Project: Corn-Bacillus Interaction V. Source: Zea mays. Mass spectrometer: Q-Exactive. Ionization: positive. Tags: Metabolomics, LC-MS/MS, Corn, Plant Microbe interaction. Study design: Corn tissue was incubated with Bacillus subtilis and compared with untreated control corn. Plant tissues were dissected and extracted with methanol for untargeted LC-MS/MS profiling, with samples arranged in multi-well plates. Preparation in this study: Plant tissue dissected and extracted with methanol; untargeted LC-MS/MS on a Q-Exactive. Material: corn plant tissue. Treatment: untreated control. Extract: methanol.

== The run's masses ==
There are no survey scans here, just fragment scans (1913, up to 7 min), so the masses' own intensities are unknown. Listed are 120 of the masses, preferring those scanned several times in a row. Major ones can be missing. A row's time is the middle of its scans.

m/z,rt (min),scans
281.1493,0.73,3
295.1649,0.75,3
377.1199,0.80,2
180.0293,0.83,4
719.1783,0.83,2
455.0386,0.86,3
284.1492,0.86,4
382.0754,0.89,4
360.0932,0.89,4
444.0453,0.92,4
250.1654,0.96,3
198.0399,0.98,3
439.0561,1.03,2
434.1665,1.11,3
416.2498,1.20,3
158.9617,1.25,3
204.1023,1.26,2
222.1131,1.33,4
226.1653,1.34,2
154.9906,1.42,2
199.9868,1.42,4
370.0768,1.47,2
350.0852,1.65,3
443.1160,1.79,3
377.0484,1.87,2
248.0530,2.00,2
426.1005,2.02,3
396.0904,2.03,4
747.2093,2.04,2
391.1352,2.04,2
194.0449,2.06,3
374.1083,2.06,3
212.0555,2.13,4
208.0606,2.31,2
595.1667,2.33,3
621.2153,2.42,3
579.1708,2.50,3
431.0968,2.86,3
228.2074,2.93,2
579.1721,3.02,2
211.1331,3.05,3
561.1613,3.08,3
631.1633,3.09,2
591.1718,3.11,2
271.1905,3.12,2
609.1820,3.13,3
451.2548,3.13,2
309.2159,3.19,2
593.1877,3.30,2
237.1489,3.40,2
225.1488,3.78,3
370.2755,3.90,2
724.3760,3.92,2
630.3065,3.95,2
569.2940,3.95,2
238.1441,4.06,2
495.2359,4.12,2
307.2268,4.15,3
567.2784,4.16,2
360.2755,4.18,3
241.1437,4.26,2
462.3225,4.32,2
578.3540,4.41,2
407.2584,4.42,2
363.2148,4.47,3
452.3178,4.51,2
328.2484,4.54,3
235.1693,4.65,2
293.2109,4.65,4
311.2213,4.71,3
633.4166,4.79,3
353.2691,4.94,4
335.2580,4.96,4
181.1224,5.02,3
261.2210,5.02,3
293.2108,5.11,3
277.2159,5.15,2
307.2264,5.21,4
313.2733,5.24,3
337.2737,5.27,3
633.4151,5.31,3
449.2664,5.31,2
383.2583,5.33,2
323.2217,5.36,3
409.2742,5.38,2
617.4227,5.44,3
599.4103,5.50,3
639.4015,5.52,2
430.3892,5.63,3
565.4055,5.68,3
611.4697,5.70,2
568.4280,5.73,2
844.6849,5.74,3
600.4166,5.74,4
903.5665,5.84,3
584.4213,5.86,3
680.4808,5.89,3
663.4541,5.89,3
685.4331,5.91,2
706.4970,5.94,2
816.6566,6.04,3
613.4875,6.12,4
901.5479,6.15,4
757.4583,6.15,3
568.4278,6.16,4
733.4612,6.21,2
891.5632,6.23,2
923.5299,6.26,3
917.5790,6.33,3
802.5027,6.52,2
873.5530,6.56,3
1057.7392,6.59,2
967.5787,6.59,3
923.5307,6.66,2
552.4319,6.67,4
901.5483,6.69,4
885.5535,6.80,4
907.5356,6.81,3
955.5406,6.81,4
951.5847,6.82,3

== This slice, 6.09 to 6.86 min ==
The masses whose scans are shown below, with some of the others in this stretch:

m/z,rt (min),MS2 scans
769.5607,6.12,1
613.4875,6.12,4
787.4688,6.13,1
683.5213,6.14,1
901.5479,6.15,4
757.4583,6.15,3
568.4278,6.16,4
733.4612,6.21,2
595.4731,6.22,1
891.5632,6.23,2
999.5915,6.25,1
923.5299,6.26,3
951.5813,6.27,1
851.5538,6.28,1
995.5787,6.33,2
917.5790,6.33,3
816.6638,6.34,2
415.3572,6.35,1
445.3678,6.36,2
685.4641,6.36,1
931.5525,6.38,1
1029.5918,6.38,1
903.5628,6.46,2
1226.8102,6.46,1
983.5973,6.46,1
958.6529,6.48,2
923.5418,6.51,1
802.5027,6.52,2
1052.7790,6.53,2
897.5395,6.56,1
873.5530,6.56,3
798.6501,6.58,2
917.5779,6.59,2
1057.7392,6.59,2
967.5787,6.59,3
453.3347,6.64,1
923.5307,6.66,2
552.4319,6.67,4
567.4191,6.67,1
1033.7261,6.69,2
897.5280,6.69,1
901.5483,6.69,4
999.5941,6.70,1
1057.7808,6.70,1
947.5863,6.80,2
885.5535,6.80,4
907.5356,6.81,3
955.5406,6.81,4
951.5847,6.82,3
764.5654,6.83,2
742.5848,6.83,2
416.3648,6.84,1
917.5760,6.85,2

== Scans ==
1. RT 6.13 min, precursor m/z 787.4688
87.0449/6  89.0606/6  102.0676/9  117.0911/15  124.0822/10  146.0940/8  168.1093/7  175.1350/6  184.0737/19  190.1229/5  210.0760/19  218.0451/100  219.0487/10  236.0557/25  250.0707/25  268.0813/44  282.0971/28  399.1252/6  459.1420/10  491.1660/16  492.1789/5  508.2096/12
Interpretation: By mass alone: 89.0606 C4H9O2+, 87.0449 C4H7O2+. No confident formula. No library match.

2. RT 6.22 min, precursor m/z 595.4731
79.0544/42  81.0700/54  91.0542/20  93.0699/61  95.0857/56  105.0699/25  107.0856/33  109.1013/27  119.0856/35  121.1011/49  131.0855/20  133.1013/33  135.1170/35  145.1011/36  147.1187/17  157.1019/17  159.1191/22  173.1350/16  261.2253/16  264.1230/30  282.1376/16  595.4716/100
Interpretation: Ion formula C39H63O4+; adduct and structure open. Likely class: Glycerolipids.
Peak formulas, by exact mass:
- 595.4716 C39H63O4+ precursor
- 157.1019 C12H13+
- 145.1011 C11H13+
- 135.1170 C10H15+
- 133.1013 C10H13+
- 131.0855 C10H11+
- 119.0856 C9H11+
- 109.1013 C8H13+
- 107.0856 C8H11+
- 105.0699 C8H9+
- 95.0857 C7H11+
- 93.0699 C7H9+
- 91.0542 C7H7+
- 81.0700 C6H9+
- 79.0544 C6H7+

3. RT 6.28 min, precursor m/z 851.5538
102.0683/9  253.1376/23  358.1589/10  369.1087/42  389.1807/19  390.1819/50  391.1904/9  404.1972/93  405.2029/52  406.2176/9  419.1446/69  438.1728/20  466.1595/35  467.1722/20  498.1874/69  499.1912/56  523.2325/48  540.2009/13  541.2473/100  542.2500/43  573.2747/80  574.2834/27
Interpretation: No confident formula. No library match.

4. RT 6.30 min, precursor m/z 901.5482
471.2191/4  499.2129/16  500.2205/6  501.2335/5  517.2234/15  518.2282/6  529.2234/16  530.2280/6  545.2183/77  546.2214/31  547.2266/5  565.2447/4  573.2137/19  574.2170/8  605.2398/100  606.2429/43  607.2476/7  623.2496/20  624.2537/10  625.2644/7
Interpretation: C55H73N4O7+; most likely C55H72N4O7 as [M+H]+. No structure assigned. Likely class: Tetrapyrroles and derivatives.
Peak formulas, by exact mass:
- 625.2644 C35H37N4O7+
- 623.2496 C35H35N4O7+
- 605.2398 C35H33N4O6+
- 573.2137 C34H29N4O5+
- 565.2447 C33H33N4O5+
- 545.2183 C33H29N4O4+
- 501.2335 C25H33N4O7+

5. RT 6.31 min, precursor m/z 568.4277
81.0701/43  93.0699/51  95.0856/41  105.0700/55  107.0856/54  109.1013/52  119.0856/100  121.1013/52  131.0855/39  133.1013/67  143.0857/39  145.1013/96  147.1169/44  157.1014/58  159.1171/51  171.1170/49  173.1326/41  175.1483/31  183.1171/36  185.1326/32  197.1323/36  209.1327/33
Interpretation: By mass alone: 173.1326 C13H17+, 171.1170 C13H15+, 159.1171 C12H15+, 157.1014 C12H13+, 147.1169 C11H15+, 145.1013 C11H13+, 143.0857 C11H11+, 133.1013 C10H13+, 131.0855 C10H11+, 119.0856 C9H11+, 109.1013 C8H13+, 107.0856 C8H11+, 105.0700 C8H9+, 95.0856 C7H11+, 93.0699 C7H9+, 81.0701 C6H9+. Formula candidates: C36H59NO2P+ 0.10. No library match.

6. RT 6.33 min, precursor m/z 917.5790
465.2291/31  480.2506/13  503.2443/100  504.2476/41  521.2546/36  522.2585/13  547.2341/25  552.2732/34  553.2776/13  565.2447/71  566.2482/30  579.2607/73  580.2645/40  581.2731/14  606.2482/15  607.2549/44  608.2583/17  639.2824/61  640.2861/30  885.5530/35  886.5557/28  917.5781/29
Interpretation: Tentative composition C56H77N4O7+.
Ranked candidates for C56H76N4O7 [M+H]+:
- C=Cc1c(C)c2cc3nc(c4c5nc(cc6[nH]c(cc1[nH]2)c(C)c6CC)C(C)=C5C(=O)OC4(OC)C(=O)OC)C(CCC(=O)OCC=C(C)CCCC(C)CCCC(C)CCCC(C)C)C3C 26%
- C=Cc1c2[nH]c(c1C)C=C1N=C(C(=C(O)C(=O)OC)C3=NC(=CC4=NC(=C2)C(C)=C4CC)C(C)=C3C(=O)OC)C(CCC(=O)OCC=C(C)CCCC(C)CCCC(C)CCCC(C)C)C1C 4%
- none of these 70%
Peak formulas, by exact mass:
- 917.5781 C56H77N4O7+ precursor
- 886.5557 C55H74N4O6+•
- 885.5530 C55H73N4O6+ loss of CH4O
- 639.2824 C36H39N4O7+
- 607.2549 C35H35N4O6+
- 606.2482 C37H36NO7+
- 581.2731 C34H37N4O5+
- 579.2607 C34H35N4O5+
- 565.2447 C33H33N4O5+
- 547.2341 C33H31N4O4+
- 480.2506 C27H34N3O5+

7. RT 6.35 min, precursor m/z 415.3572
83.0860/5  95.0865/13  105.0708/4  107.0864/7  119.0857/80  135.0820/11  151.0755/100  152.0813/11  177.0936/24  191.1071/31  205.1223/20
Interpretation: Ion formula C28H47O2+; adduct and structure open.
Ranked candidates for C28H46O2 [M+H]+:
- CC(C)=CCCC(C)CCCC(C)CCCC1(C)CCc2cc(O)c(C)c(C)c2O1 16%
- CC(=CCCC(C)CCCC1(C)CCc2c(C)c(O)cc(C)c2O1)CCCC(C)C 8%
- CC(=CCC1=CC(=O)C(C)=C(C)C1=O)CCCC(C)CCCC(C)CCCC(C)C 7%
- none of these 69%
Peak formulas, by exact mass:
- 205.1223 C13H17O2+
- 191.1071 C12H15O2+
- 151.0755 C9H11O2+
- 119.0857 C9H11+
- 107.0864 C8H11+
- 105.0708 C8H9+
- 95.0865 C7H11+
- 83.0860 C6H11+

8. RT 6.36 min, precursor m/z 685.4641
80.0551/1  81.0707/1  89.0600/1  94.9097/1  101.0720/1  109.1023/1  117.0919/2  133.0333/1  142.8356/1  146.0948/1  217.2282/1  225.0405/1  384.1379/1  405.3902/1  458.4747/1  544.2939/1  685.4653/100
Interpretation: Ion formula C39H66NaO8+; adduct and structure open. This ion alone may not settle the call.

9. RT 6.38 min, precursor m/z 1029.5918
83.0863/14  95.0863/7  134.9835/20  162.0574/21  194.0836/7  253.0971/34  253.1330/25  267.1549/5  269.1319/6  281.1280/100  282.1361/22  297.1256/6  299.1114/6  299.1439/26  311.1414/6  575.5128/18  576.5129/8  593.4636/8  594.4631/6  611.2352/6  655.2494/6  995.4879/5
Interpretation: By mass alone: 95.0863 C7H11+, 83.0863 C6H11+. No confident formula. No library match.

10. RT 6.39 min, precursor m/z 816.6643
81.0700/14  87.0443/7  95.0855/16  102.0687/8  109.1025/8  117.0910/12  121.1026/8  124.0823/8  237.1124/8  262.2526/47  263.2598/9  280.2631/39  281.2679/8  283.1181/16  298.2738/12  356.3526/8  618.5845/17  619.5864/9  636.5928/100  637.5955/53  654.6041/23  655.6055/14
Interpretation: By mass alone: 95.0855 C7H11+, 87.0443 C4H7O2+, 81.0700 C6H9+. No confident formula. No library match.

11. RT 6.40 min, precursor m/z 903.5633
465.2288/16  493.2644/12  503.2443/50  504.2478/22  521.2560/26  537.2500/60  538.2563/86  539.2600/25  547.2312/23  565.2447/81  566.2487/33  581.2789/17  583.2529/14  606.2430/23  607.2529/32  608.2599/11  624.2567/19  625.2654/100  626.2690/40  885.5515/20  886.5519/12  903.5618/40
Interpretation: Tentatively C=Cc1c(C)c2cc3nc(c4c5nc(cc6[nH]c(cc1[nH]2)c(C)c6CC)C(C)=C5C(=O)OC4(O)C(=O)OC)C(CCC(=O)OCC=C(C)CCCC(C)CCCC(C)CCCC(C)C)C3C or a related isomer (C55H74N4O7, [M+H]+).
Peak formulas, by exact mass:
- 903.5618 C55H75N4O7+ precursor
- 885.5515 C55H73N4O6+ loss of H2O
- 625.2654 C35H37N4O7+
- 624.2567 C35H36N4O7+•
- 608.2599 C35H36N4O6+•
- 607.2529 C35H35N4O6+
- 583.2529 C33H35N4O6+
- 581.2789 C34H37N4O5+
- 565.2447 C33H33N4O5+
- 537.2500 C32H33N4O4+

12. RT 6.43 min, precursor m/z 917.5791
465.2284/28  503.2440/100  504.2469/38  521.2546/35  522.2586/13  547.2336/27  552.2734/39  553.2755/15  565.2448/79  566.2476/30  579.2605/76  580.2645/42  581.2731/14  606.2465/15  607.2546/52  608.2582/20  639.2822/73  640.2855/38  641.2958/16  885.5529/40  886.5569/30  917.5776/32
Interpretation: Tentative composition C56H77N4O7+.
Ranked candidates for C56H76N4O7 [M+H]+:
- C=Cc1c(C)c2cc3nc(c4c5nc(cc6[nH]c(cc1[nH]2)c(C)c6CC)C(C)=C5C(=O)OC4(OC)C(=O)OC)C(CCC(=O)OCC=C(C)CCCC(C)CCCC(C)CCCC(C)C)C3C 26%
- C=Cc1c2[nH]c(c1C)C=C1N=C(C(=C(O)C(=O)OC)C3=NC(=CC4=NC(=C2)C(C)=C4CC)C(C)=C3C(=O)OC)C(CCC(=O)OCC=C(C)CCCC(C)CCCC(C)CCCC(C)C)C1C 4%
- none of these 70%
Peak formulas, by exact mass:
- 917.5776 C56H77N4O7+ precursor
- 886.5569 C55H74N4O6+•
- 885.5529 C55H73N4O6+ loss of CH4O
- 641.2958 C36H41N4O7+
- 639.2822 C36H39N4O7+
- 607.2546 C35H35N4O6+
- 606.2465 C37H36NO7+
- 581.2731 C34H37N4O5+
- 579.2605 C34H35N4O5+
- 565.2448 C33H33N4O5+
- 547.2336 C33H31N4O4+

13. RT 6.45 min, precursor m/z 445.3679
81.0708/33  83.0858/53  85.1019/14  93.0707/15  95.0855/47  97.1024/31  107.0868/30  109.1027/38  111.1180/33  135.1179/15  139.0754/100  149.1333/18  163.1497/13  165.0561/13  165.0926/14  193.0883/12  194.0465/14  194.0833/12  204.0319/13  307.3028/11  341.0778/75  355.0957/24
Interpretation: Tentative composition C29H49O3+. This ion alone may not settle the call.

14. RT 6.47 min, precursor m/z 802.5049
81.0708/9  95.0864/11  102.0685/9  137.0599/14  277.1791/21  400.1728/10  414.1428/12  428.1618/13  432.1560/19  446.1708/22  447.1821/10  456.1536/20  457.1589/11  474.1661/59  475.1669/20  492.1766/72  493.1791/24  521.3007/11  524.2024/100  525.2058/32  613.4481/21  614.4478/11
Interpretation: By mass alone: 95.0864 C7H11+, 81.0708 C6H9+. No confident formula. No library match.

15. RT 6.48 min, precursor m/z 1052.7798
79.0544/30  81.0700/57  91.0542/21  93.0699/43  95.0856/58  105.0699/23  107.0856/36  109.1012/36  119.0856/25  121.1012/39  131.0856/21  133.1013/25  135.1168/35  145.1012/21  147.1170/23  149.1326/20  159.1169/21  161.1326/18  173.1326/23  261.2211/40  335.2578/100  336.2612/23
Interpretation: By mass alone: 173.1326 C13H17+, 161.1326 C12H17+, 159.1169 C12H15+, 149.1326 C11H17+, 147.1170 C11H15+, 145.1012 C11H13+, 135.1168 C10H15+, 133.1013 C10H13+, 131.0856 C10H11+, 119.0856 C9H11+, 109.1012 C8H13+, 107.0856 C8H11+, 105.0699 C8H9+, 95.0856 C7H11+, 93.0699 C7H9+, 91.0542 C7H7+, 81.0700 C6H9+, 79.0544 C6H7+. Commonly read as 91.0542 (benzyl or tropylium), though other structures fit. No confident formula. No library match.

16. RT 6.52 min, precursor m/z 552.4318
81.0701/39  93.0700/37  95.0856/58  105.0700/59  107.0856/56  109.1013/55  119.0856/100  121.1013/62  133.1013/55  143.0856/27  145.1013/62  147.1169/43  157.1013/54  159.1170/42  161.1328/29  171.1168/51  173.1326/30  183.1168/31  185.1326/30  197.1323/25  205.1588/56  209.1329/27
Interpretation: By mass alone: 173.1326 C13H17+, 171.1168 C13H15+, 161.1328 C12H17+, 159.1170 C12H15+, 157.1013 C12H13+, 147.1169 C11H15+, 145.1013 C11H13+, 143.0856 C11H11+, 133.1013 C10H13+, 119.0856 C9H11+, 109.1013 C8H13+, 107.0856 C8H11+, 105.0700 C8H9+, 95.0856 C7H11+, 93.0700 C7H9+, 81.0701 C6H9+. No confident formula. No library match.

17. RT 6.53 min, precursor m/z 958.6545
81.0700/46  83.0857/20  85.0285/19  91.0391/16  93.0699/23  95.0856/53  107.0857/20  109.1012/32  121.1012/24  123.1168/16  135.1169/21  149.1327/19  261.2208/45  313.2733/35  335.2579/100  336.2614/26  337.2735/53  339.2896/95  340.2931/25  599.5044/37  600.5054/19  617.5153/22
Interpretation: By mass alone: 149.1327 C11H17+, 135.1169 C10H15+, 123.1168 C9H15+, 109.1012 C8H13+, 107.0857 C8H11+, 95.0856 C7H11+, 93.0699 C7H9+, 91.0391 C3H7O3+, 85.0285 C4H5O2+, 83.0857 C6H11+, 81.0700 C6H9+. No confident formula. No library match.

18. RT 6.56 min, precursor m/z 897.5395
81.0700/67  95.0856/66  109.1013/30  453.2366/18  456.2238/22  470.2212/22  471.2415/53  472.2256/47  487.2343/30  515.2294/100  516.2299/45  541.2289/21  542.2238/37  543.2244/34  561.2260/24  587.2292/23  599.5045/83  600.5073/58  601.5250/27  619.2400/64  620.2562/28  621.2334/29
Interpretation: By mass alone: 109.1013 C8H13+, 95.0856 C7H11+, 81.0700 C6H9+. No confident formula. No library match.

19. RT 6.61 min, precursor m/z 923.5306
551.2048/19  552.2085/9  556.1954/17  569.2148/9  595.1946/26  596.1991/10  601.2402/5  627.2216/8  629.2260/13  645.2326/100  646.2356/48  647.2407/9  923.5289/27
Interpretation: C55H72N4NaO7+; most likely C55H72N4O7 as [M+Na]+. No structure assigned. This ion alone may not settle the call.
Peak formulas, by exact mass:
- 923.5289 C55H72N4NaO7+ precursor
- 627.2216 C35H32N4NaO6+
- 601.2402 C34H34N4NaO5+
- 595.1946 C34H28N4NaO5+
- 569.2148 C33H30N4NaO4+

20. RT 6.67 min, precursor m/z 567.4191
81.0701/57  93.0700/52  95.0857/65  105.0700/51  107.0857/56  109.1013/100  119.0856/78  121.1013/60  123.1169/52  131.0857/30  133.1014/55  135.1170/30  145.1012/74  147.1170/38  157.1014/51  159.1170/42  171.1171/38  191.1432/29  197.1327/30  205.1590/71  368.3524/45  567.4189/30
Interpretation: Ion formula C40H55O2+; adduct and structure open.
Peak formulas, by exact mass:
- 567.4189 C40H55O2+ precursor
- 205.1590 C14H21O+
- 197.1327 C15H17+
- 191.1432 C13H19O+
- 171.1171 C13H15+
- 159.1170 C12H15+
- 157.1014 C12H13+
- 147.1170 C11H15+
- 145.1012 C11H13+
- 135.1170 C10H15+
- 133.1014 C10H13+
- 131.0857 C10H11+
- 123.1169 C9H15+
- 119.0856 C9H11+
- 109.1013 C8H13+
- 107.0857 C8H11+
- 105.0700 C8H9+
- 95.0857 C7H11+
- 93.0700 C7H9+
- 81.0701 C6H9+

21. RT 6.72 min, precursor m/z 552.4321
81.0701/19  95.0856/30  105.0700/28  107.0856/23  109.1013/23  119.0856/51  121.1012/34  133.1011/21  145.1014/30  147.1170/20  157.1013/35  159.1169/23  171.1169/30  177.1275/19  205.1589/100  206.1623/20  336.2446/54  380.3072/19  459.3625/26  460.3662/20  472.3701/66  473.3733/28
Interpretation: By mass alone: 171.1169 C13H15+, 159.1169 C12H15+, 157.1013 C12H13+, 147.1170 C11H15+, 145.1014 C11H13+, 133.1011 C10H13+, 119.0856 C9H11+, 109.1013 C8H13+, 107.0856 C8H11+, 105.0700 C8H9+, 95.0856 C7H11+, 81.0701 C6H9+. No confident formula. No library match.

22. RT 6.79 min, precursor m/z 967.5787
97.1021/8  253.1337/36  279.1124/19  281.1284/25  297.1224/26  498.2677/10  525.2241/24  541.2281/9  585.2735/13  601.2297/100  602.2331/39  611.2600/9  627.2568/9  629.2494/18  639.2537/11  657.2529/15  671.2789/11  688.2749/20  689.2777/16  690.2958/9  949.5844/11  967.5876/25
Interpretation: By mass alone: 97.1021 C7H13+. No confident formula. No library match.

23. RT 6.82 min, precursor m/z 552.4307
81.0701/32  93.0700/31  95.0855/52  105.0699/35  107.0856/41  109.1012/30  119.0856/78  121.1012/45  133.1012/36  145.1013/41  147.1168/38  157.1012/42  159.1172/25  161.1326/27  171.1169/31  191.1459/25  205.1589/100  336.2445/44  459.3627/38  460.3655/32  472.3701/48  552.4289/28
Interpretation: By mass alone: 171.1169 C13H15+, 161.1326 C12H17+, 159.1172 C12H15+, 157.1012 C12H13+, 147.1168 C11H15+, 145.1013 C11H13+, 133.1012 C10H13+, 119.0856 C9H11+, 109.1012 C8H13+, 107.0856 C8H11+, 105.0699 C8H9+, 95.0855 C7H11+, 93.0700 C7H9+, 81.0701 C6H9+. No confident formula. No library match.

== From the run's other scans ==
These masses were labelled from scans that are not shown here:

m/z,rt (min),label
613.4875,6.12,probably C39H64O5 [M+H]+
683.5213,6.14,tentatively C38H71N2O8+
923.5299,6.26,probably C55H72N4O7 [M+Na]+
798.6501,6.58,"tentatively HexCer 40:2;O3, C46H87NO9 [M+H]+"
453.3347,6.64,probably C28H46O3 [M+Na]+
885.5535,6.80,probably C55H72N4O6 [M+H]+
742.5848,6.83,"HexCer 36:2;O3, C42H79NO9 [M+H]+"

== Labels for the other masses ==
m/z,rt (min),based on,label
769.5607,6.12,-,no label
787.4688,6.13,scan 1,no label
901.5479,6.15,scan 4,probably C55H72N4O7 [M+H]+
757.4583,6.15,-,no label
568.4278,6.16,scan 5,no label
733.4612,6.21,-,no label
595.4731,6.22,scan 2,C39H63O4+
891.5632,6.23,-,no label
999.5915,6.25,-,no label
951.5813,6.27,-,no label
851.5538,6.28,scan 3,no label
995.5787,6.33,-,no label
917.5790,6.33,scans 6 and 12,tentatively C56H77N4O7+
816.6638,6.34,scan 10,no label
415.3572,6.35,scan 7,C28H47O2+
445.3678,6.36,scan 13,tentatively C29H49O3+
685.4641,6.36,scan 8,probably C39H66NaO8+
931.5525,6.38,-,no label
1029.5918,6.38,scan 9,no label
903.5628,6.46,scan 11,"tentatively C=Cc1c(C)c2cc3nc(c4c5nc(cc6[nH]c(cc1[nH]2)c(C)c6CC)C(C)=C5C(=O)OC4(O)C(=O)OC)C(CCC(=O)OCC=C(C)CCCC(C)CCCC(C)CCCC(C)C)C3C or an isomer, C55H74N4O7 [M+H]+"
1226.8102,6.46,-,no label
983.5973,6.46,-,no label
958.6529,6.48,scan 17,no label
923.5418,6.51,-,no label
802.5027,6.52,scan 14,no label
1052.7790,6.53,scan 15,no label
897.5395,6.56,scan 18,no label
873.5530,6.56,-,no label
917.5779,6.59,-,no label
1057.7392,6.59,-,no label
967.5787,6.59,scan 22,no label
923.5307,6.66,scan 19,probably C55H72N4O7 [M+Na]+
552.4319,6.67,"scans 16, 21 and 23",no label
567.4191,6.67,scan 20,C40H55O2+
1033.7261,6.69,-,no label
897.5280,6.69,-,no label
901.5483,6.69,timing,probably [M+H]+ of the molecule that gives 923.5307 (C55H72N4O7)
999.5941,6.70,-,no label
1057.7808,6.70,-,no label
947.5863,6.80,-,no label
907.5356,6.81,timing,probably [M+Na]+ of the molecule that gives 885.5535 (C55H72N4O6)
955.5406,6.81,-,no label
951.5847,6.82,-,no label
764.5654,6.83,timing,probably [M+Na]+ of the molecule that gives 742.5848 (HexCer 36:2;O3)
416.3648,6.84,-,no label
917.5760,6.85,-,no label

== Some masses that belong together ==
- At 6.66 min, 2 masses probably come from one molecule, C55H72N4O7: 923.5307 [M+Na]+ and 901.5483 [M+H]+.
- At 6.80 min, 2 masses probably come from one molecule, C55H72N4O6: 885.5535 [M+H]+ and 907.5356 [M+Na]+.
- At 6.83 min, 2 masses probably come from one molecule, HexCer 36:2;O3 (C42H79NO9): 742.5848 [M+H]+ and 764.5654 [M+Na]+.